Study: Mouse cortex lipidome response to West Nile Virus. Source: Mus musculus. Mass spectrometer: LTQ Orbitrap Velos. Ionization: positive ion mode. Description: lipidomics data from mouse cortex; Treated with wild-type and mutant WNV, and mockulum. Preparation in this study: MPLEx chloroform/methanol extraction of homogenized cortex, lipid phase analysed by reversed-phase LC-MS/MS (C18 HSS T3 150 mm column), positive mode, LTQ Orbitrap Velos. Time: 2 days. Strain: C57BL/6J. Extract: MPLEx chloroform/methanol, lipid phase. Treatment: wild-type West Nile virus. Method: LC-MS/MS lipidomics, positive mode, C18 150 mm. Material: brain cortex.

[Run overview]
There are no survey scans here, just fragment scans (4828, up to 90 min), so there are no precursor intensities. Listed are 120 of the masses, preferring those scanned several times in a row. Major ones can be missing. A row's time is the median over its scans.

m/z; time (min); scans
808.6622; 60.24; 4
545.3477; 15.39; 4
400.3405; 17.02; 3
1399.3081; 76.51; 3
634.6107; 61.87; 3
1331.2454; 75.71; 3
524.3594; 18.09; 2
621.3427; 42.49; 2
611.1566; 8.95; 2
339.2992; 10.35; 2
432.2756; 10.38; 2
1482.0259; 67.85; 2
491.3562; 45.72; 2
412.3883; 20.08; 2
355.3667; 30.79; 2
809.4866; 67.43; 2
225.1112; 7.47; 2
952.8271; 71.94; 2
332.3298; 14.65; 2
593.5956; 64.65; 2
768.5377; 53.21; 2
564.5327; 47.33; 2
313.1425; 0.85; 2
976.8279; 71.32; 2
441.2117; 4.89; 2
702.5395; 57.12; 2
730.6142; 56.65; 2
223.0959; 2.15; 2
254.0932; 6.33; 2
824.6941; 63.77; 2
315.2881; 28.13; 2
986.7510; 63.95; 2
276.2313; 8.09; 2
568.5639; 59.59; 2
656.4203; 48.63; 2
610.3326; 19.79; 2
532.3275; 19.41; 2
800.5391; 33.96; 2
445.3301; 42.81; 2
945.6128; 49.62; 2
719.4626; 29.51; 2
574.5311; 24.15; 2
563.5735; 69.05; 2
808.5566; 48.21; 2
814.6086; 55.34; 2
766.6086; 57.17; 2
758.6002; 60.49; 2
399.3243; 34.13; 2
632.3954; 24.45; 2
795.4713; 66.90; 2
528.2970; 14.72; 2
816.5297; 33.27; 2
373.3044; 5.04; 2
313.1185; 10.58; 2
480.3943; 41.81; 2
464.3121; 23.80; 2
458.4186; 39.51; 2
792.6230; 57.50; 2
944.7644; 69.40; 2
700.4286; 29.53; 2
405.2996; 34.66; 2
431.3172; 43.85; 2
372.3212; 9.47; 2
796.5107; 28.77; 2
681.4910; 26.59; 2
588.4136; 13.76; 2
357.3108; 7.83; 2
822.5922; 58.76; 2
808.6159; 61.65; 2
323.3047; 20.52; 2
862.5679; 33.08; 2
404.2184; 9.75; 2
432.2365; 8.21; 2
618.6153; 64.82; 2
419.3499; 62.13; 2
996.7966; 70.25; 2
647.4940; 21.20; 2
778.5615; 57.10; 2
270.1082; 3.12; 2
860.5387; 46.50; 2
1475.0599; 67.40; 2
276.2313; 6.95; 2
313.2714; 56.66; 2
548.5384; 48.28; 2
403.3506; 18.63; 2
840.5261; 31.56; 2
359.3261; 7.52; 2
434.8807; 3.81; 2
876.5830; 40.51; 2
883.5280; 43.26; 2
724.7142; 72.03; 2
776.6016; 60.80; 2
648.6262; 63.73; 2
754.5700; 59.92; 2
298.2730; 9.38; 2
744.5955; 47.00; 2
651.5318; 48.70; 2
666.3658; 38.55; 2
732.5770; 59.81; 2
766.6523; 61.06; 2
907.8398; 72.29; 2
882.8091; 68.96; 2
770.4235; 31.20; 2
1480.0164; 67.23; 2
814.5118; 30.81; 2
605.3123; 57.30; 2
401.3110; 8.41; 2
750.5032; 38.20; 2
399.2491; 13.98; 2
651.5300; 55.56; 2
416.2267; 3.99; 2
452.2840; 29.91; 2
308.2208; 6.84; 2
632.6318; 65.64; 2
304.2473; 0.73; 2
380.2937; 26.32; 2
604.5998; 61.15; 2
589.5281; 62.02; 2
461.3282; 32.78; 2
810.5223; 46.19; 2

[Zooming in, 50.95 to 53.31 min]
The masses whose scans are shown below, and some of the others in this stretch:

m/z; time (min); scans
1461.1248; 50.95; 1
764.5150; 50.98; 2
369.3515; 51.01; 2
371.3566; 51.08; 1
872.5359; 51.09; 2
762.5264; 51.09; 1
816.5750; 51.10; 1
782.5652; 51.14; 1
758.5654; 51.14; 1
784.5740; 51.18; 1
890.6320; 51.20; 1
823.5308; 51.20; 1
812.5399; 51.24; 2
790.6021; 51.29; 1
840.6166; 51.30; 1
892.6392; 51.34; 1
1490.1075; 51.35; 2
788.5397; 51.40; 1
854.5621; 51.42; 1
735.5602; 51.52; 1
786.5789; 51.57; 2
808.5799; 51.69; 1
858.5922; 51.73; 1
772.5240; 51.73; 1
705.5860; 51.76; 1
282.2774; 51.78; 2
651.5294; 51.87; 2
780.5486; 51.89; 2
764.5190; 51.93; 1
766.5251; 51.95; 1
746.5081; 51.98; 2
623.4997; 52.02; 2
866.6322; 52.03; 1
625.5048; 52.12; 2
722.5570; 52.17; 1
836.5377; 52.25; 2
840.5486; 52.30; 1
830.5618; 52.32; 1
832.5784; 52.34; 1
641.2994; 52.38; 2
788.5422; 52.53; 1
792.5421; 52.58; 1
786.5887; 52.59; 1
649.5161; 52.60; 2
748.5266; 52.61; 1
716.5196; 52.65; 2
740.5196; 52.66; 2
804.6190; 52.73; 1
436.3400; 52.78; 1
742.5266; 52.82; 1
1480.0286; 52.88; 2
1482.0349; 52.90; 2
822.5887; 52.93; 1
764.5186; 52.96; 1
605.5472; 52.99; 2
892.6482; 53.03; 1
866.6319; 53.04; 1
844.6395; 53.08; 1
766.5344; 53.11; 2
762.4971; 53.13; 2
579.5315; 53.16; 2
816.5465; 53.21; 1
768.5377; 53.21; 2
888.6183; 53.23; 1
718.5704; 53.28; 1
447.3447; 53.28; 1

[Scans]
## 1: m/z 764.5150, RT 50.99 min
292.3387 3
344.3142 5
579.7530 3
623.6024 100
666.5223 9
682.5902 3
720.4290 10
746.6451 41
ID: The ion is C43H75NO8P+. This scan alone may not settle the call. Much of the strong signal is not assigned to this ion.

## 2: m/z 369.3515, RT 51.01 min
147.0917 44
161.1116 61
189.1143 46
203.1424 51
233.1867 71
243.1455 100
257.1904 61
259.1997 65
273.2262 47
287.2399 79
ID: The ion is C27H45+. This scan alone may not settle the call. Much of the strong signal is not assigned to this ion.

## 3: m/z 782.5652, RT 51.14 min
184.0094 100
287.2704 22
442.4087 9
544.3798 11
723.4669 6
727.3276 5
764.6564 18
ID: Best ion formula, uncertain: C44H81NO8P+. This scan alone may not settle the call.

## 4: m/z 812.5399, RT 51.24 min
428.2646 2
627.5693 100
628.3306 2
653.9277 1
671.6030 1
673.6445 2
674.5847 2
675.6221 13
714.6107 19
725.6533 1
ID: Best ion formula, uncertain: C44H79NO10P+.
Peaks: 627.5693 = C42H75O3+

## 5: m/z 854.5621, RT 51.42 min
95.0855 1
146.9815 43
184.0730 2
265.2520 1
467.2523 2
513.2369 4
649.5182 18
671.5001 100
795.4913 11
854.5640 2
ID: Likely formula C48H82NO8P ([M+Na]+, ion C48H82NNaO8P+). Estimated probability 0.91. Likely class: Glycerophospholipids.
Peaks: 854.5640 = precursor | 795.4913 = C45H73NaO8P+ (loss of C3H9N) | 146.9815 = C2H5NaO4P+

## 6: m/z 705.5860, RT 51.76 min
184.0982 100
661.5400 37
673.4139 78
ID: Likely the lipid SM 34:0;O2 (C39H81N2O6P, [M+H]+). This scan alone may not settle the call. Estimated probability 0.74.
Peaks: 184.0982 = C12H12N2+•

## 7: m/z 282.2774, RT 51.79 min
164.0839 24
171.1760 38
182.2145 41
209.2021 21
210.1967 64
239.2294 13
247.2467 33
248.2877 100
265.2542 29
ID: Best ion formula, uncertain: C18H36NO+. Much of the strong signal is not assigned to this ion.

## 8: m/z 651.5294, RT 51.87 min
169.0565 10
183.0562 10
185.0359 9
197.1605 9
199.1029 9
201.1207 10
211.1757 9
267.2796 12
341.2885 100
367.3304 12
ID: The ion is C43H71O4+. This scan alone may not settle the call. Much of the strong signal is not assigned to this ion.

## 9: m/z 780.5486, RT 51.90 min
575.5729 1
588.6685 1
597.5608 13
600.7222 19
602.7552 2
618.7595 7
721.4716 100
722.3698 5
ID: Best ion formula, uncertain: C42H80NNaO8P+.

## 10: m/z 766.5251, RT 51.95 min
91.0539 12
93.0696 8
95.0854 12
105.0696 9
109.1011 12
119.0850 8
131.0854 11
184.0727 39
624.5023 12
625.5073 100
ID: Best ion formula, uncertain: C43H75NO8P+. What was isolated is the M+2 isotope of that ion. Estimated probability 0.80.

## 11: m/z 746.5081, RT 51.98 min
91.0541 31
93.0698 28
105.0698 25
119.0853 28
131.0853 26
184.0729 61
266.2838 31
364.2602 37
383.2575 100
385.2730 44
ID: The ion is C43H73NO7P+. Estimated probability 0.92. Likely class: Glycerophospholipids.
Peaks: 385.2730 = C25H37O3+ | 383.2575 = C25H35O3+ | 364.2602 = C18H39NO4P+ | 266.2838 = C18H36N+ | 184.0729 = C5H15NO4P+ | 131.0853 = C10H11+ | 119.0853 = C9H11+ | 105.0698 = C8H9+ | 93.0698 = C7H9+ | 91.0541 = C7H7+

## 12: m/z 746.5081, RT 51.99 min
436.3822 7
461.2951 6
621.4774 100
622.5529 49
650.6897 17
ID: Likely the lipid PE 38:6 (C43H74NO8P, [M+H-H2O]+). Estimated probability 0.75.
Peaks: 622.5529 = C42H72NO2+

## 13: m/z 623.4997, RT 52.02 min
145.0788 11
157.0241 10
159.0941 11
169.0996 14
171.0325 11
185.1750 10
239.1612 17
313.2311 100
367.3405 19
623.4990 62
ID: The ion is C41H67O4+. This scan alone may not settle the call. Much of the strong signal is not assigned to this ion.

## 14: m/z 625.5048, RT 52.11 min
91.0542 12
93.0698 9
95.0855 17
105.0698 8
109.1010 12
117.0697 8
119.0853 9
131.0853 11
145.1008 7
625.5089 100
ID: Low-mass fragments fit 145.1008 C11H13+, 131.0853 C10H11+, 119.0853 C9H11+, 117.0697 C9H9+, 109.1010 C8H13+, 105.0698 C8H9+, 95.0855 C7H11+, 93.0698 C7H9+, 91.0542 C7H7+. No formula scored well. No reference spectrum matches.

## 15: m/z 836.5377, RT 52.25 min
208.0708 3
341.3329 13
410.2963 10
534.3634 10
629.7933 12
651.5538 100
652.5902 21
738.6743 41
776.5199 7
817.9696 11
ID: Tentatively the lipid PS 40:6 (C46H78NO10P, [M+H]+). This scan alone may not settle the call. Estimated probability 0.65.
Peaks: 776.5199 = C44H75NO8P+ (loss of C2H4O2) | 651.5538 = C40H75O6+

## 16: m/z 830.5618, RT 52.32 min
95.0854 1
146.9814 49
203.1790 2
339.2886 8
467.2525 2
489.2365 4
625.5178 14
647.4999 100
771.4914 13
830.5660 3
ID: Likely formula C46H82NO8P ([M+Na]+, ion C46H82NNaO8P+). Estimated probability 0.78. Likely class: Glycerophospholipids.
Peaks: 830.5660 = precursor | 771.4914 = C43H73NaO8P+ (loss of C3H9N) | 489.2365 = C25H39NaO6P+ | 339.2886 = C21H39O3+ | 146.9814 = C2H5NaO4P+

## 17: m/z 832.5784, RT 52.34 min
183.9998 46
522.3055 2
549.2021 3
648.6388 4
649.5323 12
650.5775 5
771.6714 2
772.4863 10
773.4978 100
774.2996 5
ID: Best ion formula, uncertain: C48H83NO8P+. This scan alone may not settle the call.

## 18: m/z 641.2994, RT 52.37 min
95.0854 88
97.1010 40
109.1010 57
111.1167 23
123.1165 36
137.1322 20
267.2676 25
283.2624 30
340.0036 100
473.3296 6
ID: Low-mass fragments fit 137.1322 C10H17+, 123.1165 C9H15+, 111.1167 C8H15+, 109.1010 C8H13+, 97.1010 C7H13+, 95.0854 C7H11+. No formula scored well. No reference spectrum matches.

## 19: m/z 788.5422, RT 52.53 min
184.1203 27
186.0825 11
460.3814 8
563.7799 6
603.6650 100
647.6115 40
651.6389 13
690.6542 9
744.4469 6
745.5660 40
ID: Best ion formula, uncertain: C42H79NO10P+. This scan alone may not settle the call. Much of the strong signal is not assigned to this ion.

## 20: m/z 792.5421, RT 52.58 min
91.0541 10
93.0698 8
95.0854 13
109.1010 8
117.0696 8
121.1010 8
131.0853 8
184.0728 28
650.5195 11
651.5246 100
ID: Neutral losses: C2H8NO4P to 651.5246. Low-mass fragments fit 131.0853 C10H11+, 121.1010 C9H13+, 117.0696 C9H9+, 109.1010 C8H13+, 95.0854 C7H11+, 93.0698 C7H9+, 91.0541 C7H7+. No formula scored well. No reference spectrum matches.

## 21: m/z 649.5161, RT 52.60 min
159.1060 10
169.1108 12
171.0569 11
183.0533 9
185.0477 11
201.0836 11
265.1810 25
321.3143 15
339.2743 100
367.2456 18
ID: Best ion formula, uncertain: C43H69O4+. This scan alone may not settle the call. Much of the strong signal is not assigned to this ion.

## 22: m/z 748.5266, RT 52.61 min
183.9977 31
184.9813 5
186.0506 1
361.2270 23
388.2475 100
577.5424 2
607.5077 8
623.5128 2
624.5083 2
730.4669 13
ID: Likely formula C43H74NO7P ([M+H]+, ion C43H75NO7P+). Estimated probability 0.80. Likely class: Glycerophospholipids. This scan alone may not settle the call.
Peaks: 607.5077 = C41H67O3+ | 388.2475 = C23H34NO4+

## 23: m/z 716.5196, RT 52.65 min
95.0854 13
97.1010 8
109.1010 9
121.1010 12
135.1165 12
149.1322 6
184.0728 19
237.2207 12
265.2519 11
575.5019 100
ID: The ion is C39H75NO8P+. Estimated probability 1.00. Likely class: Glycerophospholipids.
Peaks: 575.5019 = C37H67O4+ | 265.2519 = C18H33O+ | 237.2207 = C16H29O+ | 184.0728 = C5H15NO4P+ | 149.1322 = C11H17+ | 135.1165 = C10H15+ | 121.1010 = C9H13+ | 109.1010 = C8H13+ | 97.1010 = C7H13+ | 95.0854 = C7H11+

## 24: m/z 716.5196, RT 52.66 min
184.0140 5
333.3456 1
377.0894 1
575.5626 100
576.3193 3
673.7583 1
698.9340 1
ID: Best ion formula, uncertain: C39H75NO8P+. Estimated probability 0.72. Likely class: Glycerophospholipids.

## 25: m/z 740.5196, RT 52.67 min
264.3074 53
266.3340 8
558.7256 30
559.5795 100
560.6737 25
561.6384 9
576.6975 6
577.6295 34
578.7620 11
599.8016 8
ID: Best ion formula, uncertain: C41H75NO8P+. Much of the strong signal is not assigned to this ion.

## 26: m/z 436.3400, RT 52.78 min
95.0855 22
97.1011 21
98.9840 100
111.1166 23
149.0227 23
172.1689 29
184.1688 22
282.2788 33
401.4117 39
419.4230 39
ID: Low-mass fragments fit 111.1166 C8H15+, 97.1011 C7H13+, 95.0855 C7H11+. No formula scored well. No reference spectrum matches.

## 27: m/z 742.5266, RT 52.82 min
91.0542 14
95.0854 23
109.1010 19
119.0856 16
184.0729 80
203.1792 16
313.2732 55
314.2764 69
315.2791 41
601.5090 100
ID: Neutral losses: C2H8NO4P to 601.5090. Low-mass fragments fit 119.0856 C9H11+, 109.1010 C8H13+, 95.0854 C7H11+, 91.0542 C7H7+. No formula scored well. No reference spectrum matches.

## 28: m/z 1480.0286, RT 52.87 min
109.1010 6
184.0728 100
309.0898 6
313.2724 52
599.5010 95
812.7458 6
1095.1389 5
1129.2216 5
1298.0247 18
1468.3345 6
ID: Likely the lipid PE 36:4 (C41H74NO8P, [2M+H]+). This ion alone may not settle the call. Estimated probability 0.86.
Peaks: 313.2724 = C19H37O3+ | 184.0728 = C5H15NO4P+ | 109.1010 = C8H13+

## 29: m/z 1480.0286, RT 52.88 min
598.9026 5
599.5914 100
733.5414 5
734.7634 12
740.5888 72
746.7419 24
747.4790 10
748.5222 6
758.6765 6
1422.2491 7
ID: Best ion formula, uncertain: C82H149N2O16P2+. This ion alone may not settle the call. Much of the strong signal is not assigned to this ion.

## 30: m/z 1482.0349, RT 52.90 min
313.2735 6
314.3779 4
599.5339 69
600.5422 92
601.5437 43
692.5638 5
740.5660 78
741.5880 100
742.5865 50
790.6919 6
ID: Best ion formula, uncertain: C83H151O17P2+. This scan alone may not settle the call. Much of the strong signal is not assigned to this ion.

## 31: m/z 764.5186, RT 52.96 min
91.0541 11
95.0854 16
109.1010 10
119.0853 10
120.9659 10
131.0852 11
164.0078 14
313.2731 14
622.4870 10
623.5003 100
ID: The ion is C43H75NO8P+.

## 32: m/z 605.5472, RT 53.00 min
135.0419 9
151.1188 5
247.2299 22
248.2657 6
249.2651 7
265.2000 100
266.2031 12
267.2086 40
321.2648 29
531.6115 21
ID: The ion is C39H73O4+. This scan alone may not settle the call.

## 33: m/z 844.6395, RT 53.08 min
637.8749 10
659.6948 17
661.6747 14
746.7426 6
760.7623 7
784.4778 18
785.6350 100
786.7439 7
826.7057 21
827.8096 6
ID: Best ion formula, uncertain: C47H91NO9P+. This scan alone may not settle the call.

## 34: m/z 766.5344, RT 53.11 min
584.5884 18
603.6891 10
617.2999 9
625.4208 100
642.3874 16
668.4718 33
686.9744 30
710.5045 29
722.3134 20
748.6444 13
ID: The ion is C43H77NO8P+. This scan alone may not settle the call.

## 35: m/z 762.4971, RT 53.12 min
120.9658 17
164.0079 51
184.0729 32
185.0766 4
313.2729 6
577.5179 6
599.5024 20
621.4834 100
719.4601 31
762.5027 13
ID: The ion is C41H74NNaO8P+. Estimated probability 0.94. Likely class: Glycerophospholipids.
Peaks: 762.5027 = precursor | 719.4601 = C39H69NaO8P+ (loss of C2H5N) | 621.4834 = C39H66NaO4+ | 313.2729 = C19H37O3+ | 164.0079 = C2H8NNaO4P+

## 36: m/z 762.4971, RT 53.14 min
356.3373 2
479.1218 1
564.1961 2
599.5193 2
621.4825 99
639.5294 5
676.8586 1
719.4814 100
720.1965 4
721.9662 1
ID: Likely formula C41H74NO8P ([M+Na]+, ion C41H74NNaO8P+). Estimated probability 0.86. Likely class: Glycerophospholipids. This scan alone may not settle the call.
Peaks: 719.4814 = C39H71NNaO7P+• | 639.5294 = C40H72NaO4+ | 621.4825 = C39H66NaO4+

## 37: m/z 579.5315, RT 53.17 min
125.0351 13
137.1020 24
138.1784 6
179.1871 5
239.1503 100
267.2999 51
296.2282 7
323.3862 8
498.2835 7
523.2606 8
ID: The ion is C37H71O4+. This scan alone may not settle the call.

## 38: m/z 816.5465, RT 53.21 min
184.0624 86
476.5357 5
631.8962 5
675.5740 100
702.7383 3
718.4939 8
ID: Best ion formula, uncertain: C47H79NO8P+. This scan alone may not settle the call.

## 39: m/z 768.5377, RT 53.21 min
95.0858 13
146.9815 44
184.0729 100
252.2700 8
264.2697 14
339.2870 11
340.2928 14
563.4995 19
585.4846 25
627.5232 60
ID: Neutral losses: C2H8NO4P to 627.5232. Low-mass fragments fit 95.0858 C7H11+. No formula scored well. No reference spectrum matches.

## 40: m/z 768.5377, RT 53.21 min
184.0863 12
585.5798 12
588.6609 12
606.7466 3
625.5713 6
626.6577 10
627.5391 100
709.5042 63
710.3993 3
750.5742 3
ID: Best ion formula, uncertain: C46H74NO8+. Estimated probability 0.55.
Peaks: 709.5042 = C44H69O7+ (loss of C2H5NO) | 627.5391 = C44H69NO+•

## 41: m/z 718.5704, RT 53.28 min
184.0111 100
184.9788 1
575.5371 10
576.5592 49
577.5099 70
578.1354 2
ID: Best ion formula, uncertain: C40H81NO7P+. This scan alone may not settle the call.

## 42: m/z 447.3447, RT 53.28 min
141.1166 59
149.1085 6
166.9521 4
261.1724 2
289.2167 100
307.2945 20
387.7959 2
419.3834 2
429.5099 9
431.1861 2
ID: Best ion formula, uncertain: C28H47O4+. Estimated probability 0.76.
Peaks: 289.2167 = C19H29O2+

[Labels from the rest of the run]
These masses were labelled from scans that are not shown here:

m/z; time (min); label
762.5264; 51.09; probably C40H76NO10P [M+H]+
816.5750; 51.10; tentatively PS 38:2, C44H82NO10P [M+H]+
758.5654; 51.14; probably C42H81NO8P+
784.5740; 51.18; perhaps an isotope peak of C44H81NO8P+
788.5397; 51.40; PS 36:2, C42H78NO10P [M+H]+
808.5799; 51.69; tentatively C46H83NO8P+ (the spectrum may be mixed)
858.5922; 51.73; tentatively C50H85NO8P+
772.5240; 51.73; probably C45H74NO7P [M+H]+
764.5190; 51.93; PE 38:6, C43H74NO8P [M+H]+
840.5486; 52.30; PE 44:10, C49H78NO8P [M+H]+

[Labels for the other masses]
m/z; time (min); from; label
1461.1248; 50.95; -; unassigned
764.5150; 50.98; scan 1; probably C43H75NO8P+ (the spectrum may be mixed)
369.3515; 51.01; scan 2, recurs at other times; probably C27H45+ (the spectrum may be mixed) (perhaps background, or a peak's tail)
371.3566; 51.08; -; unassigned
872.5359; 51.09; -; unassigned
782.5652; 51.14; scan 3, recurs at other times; tentatively C44H81NO8P+ (perhaps background, or a peak's tail)
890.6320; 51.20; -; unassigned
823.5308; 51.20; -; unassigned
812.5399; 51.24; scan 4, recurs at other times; tentatively C44H79NO10P+ (perhaps background, or a peak's tail)
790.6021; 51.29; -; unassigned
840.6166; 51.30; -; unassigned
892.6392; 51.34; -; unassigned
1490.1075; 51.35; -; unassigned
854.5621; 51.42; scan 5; probably C48H82NO8P [M+Na]+
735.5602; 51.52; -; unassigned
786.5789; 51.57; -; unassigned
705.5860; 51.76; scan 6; likely SM 34:0;O2, C39H81N2O6P [M+H]+
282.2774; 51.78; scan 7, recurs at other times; tentatively C18H36NO+ (the spectrum may be mixed) (perhaps background, or a peak's tail)
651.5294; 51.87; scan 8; probably C43H71O4+ (the spectrum may be mixed)
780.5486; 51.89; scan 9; tentatively C42H80NNaO8P+
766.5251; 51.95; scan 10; perhaps an isotope peak of C43H75NO8P+
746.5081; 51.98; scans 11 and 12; likely PE 38:6, C43H74NO8P [M+H-H2O]+
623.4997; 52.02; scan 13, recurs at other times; probably C41H67O4+ (the spectrum may be mixed) (perhaps background, or a peak's tail)
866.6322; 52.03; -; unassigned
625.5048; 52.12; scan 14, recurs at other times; unassigned (perhaps background, or a peak's tail)
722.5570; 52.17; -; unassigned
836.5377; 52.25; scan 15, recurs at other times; tentatively PS 40:6, C46H78NO10P [M+H]+ (perhaps background, or a peak's tail)
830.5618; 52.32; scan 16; probably C46H82NO8P [M+Na]+
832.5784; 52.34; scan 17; tentatively C48H83NO8P+
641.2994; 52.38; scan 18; unassigned
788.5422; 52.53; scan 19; tentatively C42H79NO10P+ (the spectrum may be mixed)
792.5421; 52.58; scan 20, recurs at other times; unassigned (perhaps background, or a peak's tail)
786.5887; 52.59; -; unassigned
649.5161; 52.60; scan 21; tentatively C43H69O4+ (the spectrum may be mixed)
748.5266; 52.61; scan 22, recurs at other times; probably C43H74NO7P [M+H]+ (perhaps background, or a peak's tail)
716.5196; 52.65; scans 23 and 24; C39H75NO8P+
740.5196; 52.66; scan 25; tentatively C41H75NO8P+ (the spectrum may be mixed)
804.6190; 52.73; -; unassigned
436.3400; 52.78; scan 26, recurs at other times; unassigned (perhaps background, or a peak's tail)
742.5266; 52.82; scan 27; unassigned
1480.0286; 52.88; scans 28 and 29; likely PE 36:4, C41H74NO8P [2M+H]+
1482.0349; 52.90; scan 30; tentatively C83H151O17P2+ (the spectrum may be mixed)
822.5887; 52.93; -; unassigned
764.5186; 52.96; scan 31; probably C43H75NO8P+
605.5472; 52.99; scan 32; probably C39H73O4+
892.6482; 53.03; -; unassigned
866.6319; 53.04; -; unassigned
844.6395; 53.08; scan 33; tentatively C47H91NO9P+
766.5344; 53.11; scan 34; probably C43H77NO8P+
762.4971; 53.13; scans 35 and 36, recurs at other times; probably C41H74NO8P [M+Na]+ (perhaps background, or a peak's tail)
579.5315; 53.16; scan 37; probably C37H71O4+
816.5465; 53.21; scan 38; tentatively C47H79NO8P+
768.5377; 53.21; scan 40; tentatively C46H74NO8+
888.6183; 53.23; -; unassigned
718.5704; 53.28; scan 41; tentatively C40H81NO7P+
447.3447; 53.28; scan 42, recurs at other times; tentatively C28H47O4+ (perhaps background, or a peak's tail)